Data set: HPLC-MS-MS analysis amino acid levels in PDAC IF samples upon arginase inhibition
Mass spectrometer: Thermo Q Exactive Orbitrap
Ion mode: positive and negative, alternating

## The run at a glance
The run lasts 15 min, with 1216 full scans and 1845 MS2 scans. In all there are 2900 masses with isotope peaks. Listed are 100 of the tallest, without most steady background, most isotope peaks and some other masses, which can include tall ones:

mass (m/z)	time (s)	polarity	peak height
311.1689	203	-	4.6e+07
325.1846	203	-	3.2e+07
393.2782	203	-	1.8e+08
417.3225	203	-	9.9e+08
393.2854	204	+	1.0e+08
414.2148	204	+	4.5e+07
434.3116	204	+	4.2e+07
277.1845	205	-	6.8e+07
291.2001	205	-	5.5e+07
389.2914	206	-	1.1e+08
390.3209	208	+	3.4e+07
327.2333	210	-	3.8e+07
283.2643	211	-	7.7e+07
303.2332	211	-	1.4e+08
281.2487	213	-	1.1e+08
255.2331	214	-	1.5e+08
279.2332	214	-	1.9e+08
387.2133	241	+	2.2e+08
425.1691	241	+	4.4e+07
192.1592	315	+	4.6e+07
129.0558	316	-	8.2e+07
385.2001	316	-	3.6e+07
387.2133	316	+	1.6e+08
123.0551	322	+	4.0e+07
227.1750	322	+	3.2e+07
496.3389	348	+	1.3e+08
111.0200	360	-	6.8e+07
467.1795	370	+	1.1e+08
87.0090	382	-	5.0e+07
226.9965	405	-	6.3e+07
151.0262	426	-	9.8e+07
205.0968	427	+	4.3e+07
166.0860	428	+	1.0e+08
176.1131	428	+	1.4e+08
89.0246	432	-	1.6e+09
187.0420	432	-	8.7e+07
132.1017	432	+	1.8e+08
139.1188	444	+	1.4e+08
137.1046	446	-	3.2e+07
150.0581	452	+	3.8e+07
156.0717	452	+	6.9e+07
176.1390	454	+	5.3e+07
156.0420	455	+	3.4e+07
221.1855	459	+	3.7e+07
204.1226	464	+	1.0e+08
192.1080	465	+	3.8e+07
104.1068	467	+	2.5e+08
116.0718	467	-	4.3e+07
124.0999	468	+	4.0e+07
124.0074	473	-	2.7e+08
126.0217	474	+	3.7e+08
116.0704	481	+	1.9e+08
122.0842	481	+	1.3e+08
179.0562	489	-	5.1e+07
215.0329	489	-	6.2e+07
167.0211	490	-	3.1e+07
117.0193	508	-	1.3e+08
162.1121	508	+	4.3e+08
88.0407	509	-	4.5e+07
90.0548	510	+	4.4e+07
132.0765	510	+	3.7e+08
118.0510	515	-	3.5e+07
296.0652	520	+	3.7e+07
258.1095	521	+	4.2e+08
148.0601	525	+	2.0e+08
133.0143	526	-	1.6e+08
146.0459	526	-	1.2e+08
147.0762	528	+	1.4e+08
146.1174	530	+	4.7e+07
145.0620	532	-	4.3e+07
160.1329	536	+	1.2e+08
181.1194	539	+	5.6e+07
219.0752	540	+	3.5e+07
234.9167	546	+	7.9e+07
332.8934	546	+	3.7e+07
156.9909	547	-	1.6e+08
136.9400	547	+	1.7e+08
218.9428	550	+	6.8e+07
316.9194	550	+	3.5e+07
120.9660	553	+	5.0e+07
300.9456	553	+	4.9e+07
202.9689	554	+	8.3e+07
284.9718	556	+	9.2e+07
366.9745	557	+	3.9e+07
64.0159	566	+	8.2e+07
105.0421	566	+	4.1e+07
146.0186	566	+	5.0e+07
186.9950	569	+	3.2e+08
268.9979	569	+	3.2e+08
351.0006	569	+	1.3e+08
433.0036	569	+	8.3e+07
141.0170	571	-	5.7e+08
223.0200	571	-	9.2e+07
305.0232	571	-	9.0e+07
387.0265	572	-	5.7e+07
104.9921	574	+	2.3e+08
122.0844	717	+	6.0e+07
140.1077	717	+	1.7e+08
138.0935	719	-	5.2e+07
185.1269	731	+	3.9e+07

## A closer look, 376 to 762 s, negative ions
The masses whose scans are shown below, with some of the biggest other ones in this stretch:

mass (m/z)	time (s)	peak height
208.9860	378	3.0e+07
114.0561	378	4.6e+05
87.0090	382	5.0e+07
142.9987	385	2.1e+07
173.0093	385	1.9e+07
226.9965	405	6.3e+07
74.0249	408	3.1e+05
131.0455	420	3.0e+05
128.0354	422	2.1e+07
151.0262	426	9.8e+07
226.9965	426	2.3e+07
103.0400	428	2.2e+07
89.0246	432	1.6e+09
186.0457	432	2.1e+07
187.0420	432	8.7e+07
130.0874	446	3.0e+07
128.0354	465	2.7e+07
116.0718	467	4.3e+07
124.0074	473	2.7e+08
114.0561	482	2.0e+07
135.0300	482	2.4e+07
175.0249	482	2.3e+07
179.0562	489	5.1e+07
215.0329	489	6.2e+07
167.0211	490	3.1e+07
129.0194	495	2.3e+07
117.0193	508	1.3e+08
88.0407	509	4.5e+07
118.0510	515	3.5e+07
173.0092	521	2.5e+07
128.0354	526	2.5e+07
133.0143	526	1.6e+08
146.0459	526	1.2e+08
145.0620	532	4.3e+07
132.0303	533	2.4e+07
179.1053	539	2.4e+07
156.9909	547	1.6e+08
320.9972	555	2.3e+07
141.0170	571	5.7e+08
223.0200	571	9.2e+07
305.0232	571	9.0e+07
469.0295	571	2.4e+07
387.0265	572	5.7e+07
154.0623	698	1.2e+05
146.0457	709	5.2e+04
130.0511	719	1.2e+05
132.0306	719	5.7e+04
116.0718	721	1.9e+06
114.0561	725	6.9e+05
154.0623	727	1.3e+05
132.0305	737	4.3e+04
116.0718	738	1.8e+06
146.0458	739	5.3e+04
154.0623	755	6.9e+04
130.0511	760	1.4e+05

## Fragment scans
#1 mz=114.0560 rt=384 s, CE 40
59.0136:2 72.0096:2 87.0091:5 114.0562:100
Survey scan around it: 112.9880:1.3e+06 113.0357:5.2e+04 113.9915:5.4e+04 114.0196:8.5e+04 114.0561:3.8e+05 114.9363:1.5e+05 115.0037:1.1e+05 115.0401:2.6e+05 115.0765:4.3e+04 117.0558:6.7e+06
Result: Composition C5H8NO2-; not identified further. A better scan would help confirm this.

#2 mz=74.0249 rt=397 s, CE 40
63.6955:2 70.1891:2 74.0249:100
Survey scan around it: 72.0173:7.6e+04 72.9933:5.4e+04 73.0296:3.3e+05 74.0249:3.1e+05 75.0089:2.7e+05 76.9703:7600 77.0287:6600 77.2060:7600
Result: Composition C2H4NO2-; not identified further. Possibly formed in the source.

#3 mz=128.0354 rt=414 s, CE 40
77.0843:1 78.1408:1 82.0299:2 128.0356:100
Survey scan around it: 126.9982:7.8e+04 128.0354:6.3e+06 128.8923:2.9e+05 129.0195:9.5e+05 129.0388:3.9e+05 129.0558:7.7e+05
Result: Composition C5H6NO3-; not identified further. A better scan would help confirm this.

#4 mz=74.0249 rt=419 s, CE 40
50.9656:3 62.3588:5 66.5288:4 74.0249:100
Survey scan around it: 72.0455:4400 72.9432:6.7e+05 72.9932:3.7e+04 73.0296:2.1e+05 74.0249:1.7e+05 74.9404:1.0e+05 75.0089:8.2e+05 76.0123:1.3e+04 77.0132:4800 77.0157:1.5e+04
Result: Tentative composition C2H4NO2-. Possibly formed in the source.

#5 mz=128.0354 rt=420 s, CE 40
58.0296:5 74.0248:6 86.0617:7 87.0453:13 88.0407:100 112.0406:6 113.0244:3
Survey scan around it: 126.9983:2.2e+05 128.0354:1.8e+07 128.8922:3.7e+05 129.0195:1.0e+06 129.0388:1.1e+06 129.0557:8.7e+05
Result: Tentative composition C5H6NO3-. (p = 0.51).
Annotated peaks: 58.0296 C2H4NO- (loss of C3H2O2); 74.0248 C2H4NO2- (loss of C3H2O)

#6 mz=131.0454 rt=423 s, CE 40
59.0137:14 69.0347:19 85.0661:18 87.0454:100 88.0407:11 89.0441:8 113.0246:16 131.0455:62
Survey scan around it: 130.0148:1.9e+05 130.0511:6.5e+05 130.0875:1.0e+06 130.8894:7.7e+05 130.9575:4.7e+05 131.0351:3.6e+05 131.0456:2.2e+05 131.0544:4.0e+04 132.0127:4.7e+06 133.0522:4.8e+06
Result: Fragments with one fitting formula: 88.0407 C3H6NO2-, 87.0454 C4H7O2-, 59.0137 C2H3O2-. The spectrum may be mixed.

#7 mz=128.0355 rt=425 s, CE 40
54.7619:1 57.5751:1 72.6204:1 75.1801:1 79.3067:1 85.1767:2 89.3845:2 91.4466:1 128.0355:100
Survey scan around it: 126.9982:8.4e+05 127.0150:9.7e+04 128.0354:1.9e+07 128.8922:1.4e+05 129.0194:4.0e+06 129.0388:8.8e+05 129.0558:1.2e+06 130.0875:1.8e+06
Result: Composition C5H6NO3-; not identified further. A better scan would help confirm this.

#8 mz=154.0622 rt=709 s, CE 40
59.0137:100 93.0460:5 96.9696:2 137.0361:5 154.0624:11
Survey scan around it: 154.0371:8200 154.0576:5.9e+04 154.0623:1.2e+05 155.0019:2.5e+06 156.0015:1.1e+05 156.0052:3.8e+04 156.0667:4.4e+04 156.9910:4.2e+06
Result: Composition C6H8N3O2-; not identified further. (p = 0.99). Class: Carboxylic acids and derivatives.
Annotated peaks: 59.0137 C2H3O2- (loss of C4H5N3); 93.0460 C5H5N2- (loss of CH3NO2); 137.0361 C6H5N2O2- (loss of NH3); 154.0624 C6H8N3O2- (precursor)

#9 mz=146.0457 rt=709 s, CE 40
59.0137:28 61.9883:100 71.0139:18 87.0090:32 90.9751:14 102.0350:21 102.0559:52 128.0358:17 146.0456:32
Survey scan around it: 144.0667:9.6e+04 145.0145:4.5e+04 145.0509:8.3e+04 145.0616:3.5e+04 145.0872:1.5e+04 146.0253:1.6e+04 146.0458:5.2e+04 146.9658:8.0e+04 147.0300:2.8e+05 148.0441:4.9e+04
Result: Composition C5H8NO4-; not identified further. (p = 1.00). Class: Carboxylic acids and derivatives.
Annotated peaks: 59.0137 C2H3O2- (loss of C3H5NO2); 71.0139 C3H3O2- (loss of C2H5NO2); 87.0090 C3H3O3- (loss of C2H5NO); 102.0559 C4H8NO2- (loss of CO2); 128.0358 C5H6NO3- (loss of H2O); 146.0456 C5H8NO4- (precursor)

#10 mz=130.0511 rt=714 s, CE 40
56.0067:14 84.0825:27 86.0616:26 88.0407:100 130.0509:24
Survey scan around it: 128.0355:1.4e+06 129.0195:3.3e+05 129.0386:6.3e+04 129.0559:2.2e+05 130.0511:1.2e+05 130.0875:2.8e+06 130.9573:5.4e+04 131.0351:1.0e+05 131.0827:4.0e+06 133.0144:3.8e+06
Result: Composition C5H8NO3-; not identified further. (p = 0.99). Class: Carboxylic acids and derivatives.
Annotated peaks: 86.0616 C4H8NO- (loss of CO2); 88.0407 C3H6NO2- (loss of C2H2O); 130.0509 C5H8NO3- (precursor)

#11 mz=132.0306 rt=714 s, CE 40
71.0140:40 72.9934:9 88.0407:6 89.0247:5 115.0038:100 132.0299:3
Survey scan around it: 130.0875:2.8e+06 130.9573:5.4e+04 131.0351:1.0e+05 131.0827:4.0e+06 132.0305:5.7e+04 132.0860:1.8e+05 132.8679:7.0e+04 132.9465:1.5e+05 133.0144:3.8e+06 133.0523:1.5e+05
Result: Aspartic acid, NC(CC(=O)O)C(=O)O; C4H7NO4, [M-H]-. No standard was run. (p = 0.95). Class: Carboxylic acids and derivatives.
Candidates for C4H7NO4 [M-H]-, with the chance of each: Aspartic acid, NC(CC(=O)O)C(=O)O: 95%; something else: 5%
Annotated peaks: 71.0140 C3H3O2- (loss of CH3NO2); 72.9934 C2HO3- (loss of C2H5NO); 88.0407 C3H6NO2- (loss of CO2); 89.0247 C3H5O3- (loss of HNCO); 115.0038 C4H3O4- (loss of NH3); 132.0299 C4H6NO4- (precursor)

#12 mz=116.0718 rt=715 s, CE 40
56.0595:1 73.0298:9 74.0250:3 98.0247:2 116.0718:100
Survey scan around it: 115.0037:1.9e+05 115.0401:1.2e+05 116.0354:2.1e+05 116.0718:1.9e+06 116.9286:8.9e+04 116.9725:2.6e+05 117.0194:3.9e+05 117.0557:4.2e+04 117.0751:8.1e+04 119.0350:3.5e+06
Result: Composition C5H10NO2-; not identified further. (p = 0.95).
Annotated peaks: 73.0298 C3H5O2- (loss of C2H5N); 74.0250 C2H4NO2- (loss of C3H6); 116.0718 C5H10NO2- (precursor)

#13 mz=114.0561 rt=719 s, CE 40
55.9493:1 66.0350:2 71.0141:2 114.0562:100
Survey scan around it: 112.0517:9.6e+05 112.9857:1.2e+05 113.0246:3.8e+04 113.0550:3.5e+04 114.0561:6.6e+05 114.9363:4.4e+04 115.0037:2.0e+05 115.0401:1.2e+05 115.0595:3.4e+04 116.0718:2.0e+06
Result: Composition C5H8NO2-; not identified further. (p = 0.90).
Annotated peaks: 66.0350 C4H4N- (loss of CH4O2); 71.0141 C3H3O2- (loss of C2H5N); 114.0562 C5H8NO2- (precursor)

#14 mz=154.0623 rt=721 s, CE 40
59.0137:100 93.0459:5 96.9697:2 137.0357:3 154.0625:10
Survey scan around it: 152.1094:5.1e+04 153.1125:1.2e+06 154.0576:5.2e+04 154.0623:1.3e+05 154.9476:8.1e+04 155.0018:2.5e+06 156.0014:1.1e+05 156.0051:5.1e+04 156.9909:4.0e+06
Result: Composition C6H8N3O2-; not identified further. (p = 0.99). Class: Carboxylic acids and derivatives.
Annotated peaks: 59.0137 C2H3O2- (loss of C4H5N3); 93.0459 C5H5N2- (loss of CH3NO2); 154.0625 C6H8N3O2- (precursor)

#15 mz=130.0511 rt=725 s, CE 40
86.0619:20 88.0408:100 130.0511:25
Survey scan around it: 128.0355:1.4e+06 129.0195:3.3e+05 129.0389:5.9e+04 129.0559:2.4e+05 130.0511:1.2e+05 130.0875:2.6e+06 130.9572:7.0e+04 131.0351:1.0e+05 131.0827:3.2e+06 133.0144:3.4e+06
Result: Composition C5H8NO3-; not identified further. (p = 1.00). Class: Carboxylic acids and derivatives.
Annotated peaks: 86.0619 C4H8NO- (loss of CO2); 88.0408 C3H6NO2- (loss of C2H2O); 130.0511 C5H8NO3- (precursor)

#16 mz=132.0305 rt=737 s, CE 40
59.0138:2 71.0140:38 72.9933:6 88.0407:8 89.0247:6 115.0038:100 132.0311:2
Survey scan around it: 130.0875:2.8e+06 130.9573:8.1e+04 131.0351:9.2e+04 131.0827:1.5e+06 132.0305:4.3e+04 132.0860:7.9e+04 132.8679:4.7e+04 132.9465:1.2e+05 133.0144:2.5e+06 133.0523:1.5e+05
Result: Composition C4H6NO4-; not identified further. (p = 1.00). Class: Carboxylic acids and derivatives.
Annotated peaks: 71.0140 C3H3O2- (loss of CH3NO2); 72.9933 C2HO3- (loss of C2H5NO); 88.0407 C3H6NO2- (loss of CO2); 89.0247 C3H5O3- (loss of HNCO); 115.0038 C4H3O4- (loss of NH3); 132.0311 C4H6NO4- (precursor)

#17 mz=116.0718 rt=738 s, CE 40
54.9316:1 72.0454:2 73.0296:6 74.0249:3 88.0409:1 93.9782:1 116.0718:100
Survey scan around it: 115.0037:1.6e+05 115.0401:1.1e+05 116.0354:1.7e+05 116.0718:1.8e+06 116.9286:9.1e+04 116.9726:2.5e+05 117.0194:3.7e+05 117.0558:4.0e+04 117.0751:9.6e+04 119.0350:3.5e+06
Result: Composition C5H10NO2-; not identified further. (p = 0.99). Class: Carboxylic acids and derivatives.
Annotated peaks: 72.0454 C3H6NO- (loss of C2H4O); 73.0296 C3H5O2- (loss of C2H5N); 74.0249 C2H4NO2- (loss of C3H6); 88.0409 C3H6NO2- (loss of C2H4); 116.0718 C5H10NO2- (precursor)

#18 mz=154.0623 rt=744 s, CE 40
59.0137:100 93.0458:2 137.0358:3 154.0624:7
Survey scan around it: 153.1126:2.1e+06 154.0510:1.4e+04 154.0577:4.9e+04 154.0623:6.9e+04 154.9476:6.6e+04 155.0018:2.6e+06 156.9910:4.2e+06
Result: Composition C6H8N3O2-; not identified further. (p = 0.99). Class: Carboxylic acids and derivatives.
Annotated peaks: 59.0137 C2H3O2- (loss of C4H5N3); 154.0624 C6H8N3O2- (precursor)

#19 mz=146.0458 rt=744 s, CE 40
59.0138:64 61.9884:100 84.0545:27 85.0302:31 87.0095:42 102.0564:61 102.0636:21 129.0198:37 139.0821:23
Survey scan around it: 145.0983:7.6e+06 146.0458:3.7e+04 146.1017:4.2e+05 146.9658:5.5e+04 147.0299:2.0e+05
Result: Composition C5H8NO4-; not identified further. (p = 1.00).
Annotated peaks: 59.0138 C2H3O2- (loss of C3H5NO2); 85.0302 C4H5O2- (loss of CH3NO2); 87.0095 C3H3O3- (loss of C2H5NO); 102.0564 C4H8NO2- (loss of CO2); 129.0198 C5H5O4- (loss of NH3)

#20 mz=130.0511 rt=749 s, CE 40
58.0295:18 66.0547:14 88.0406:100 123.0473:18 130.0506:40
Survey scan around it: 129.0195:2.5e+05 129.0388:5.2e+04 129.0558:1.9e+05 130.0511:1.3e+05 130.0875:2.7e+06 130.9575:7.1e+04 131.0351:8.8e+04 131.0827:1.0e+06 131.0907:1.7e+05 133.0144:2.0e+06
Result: Composition C5H8NO3-; not identified further. (p = 0.97). Class: Carboxylic acids and derivatives.
Annotated peaks: 58.0295 C2H4NO- (loss of C3H4O2); 88.0406 C3H6NO2- (loss of C2H2O); 130.0506 C5H8NO3- (precursor)

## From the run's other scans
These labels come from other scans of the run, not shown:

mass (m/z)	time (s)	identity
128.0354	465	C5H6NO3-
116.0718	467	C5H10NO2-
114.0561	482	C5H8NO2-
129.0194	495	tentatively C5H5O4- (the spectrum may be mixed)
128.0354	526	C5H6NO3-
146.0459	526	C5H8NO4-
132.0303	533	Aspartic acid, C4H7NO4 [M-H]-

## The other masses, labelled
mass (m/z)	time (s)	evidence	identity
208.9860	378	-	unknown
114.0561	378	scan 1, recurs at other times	probably C5H8NO2- (perhaps background, or a peak's tail)
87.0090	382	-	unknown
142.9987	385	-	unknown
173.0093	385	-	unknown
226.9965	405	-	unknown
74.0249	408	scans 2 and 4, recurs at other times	probably C2H4NO2- (perhaps background, or a peak's tail)
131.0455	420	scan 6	unknown
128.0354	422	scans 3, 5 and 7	probably C5H6NO3-
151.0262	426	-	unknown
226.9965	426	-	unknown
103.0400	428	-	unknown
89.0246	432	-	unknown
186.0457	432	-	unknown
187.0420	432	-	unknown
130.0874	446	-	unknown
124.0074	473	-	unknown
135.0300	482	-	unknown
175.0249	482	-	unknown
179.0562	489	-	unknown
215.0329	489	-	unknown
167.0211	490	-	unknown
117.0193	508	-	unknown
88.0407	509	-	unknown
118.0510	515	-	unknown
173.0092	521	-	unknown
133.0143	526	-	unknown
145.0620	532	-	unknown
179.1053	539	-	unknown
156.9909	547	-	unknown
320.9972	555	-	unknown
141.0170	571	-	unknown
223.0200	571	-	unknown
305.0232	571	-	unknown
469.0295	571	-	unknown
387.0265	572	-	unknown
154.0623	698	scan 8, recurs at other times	C6H8N3O2- (perhaps background, or a peak's tail)
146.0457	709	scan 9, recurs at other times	C5H8NO4- (perhaps background, or a peak's tail)
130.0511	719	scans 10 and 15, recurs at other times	C5H8NO3- (perhaps background, or a peak's tail)
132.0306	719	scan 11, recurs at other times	Aspartic acid, C4H7NO4 [M-H]- (perhaps background, or a peak's tail)
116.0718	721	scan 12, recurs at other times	C5H10NO2- (perhaps background, or a peak's tail)
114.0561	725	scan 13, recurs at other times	C5H8NO2- (perhaps background, or a peak's tail)
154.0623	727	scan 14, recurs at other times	C6H8N3O2- (perhaps background, or a peak's tail)
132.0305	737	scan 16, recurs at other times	C4H6NO4- (perhaps background, or a peak's tail)
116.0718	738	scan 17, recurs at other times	C5H10NO2- (perhaps background, or a peak's tail)
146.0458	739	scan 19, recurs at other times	C5H8NO4- (perhaps background, or a peak's tail)
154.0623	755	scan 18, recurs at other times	C6H8N3O2- (perhaps background, or a peak's tail)
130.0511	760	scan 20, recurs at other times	C5H8NO3- (perhaps background, or a peak's tail)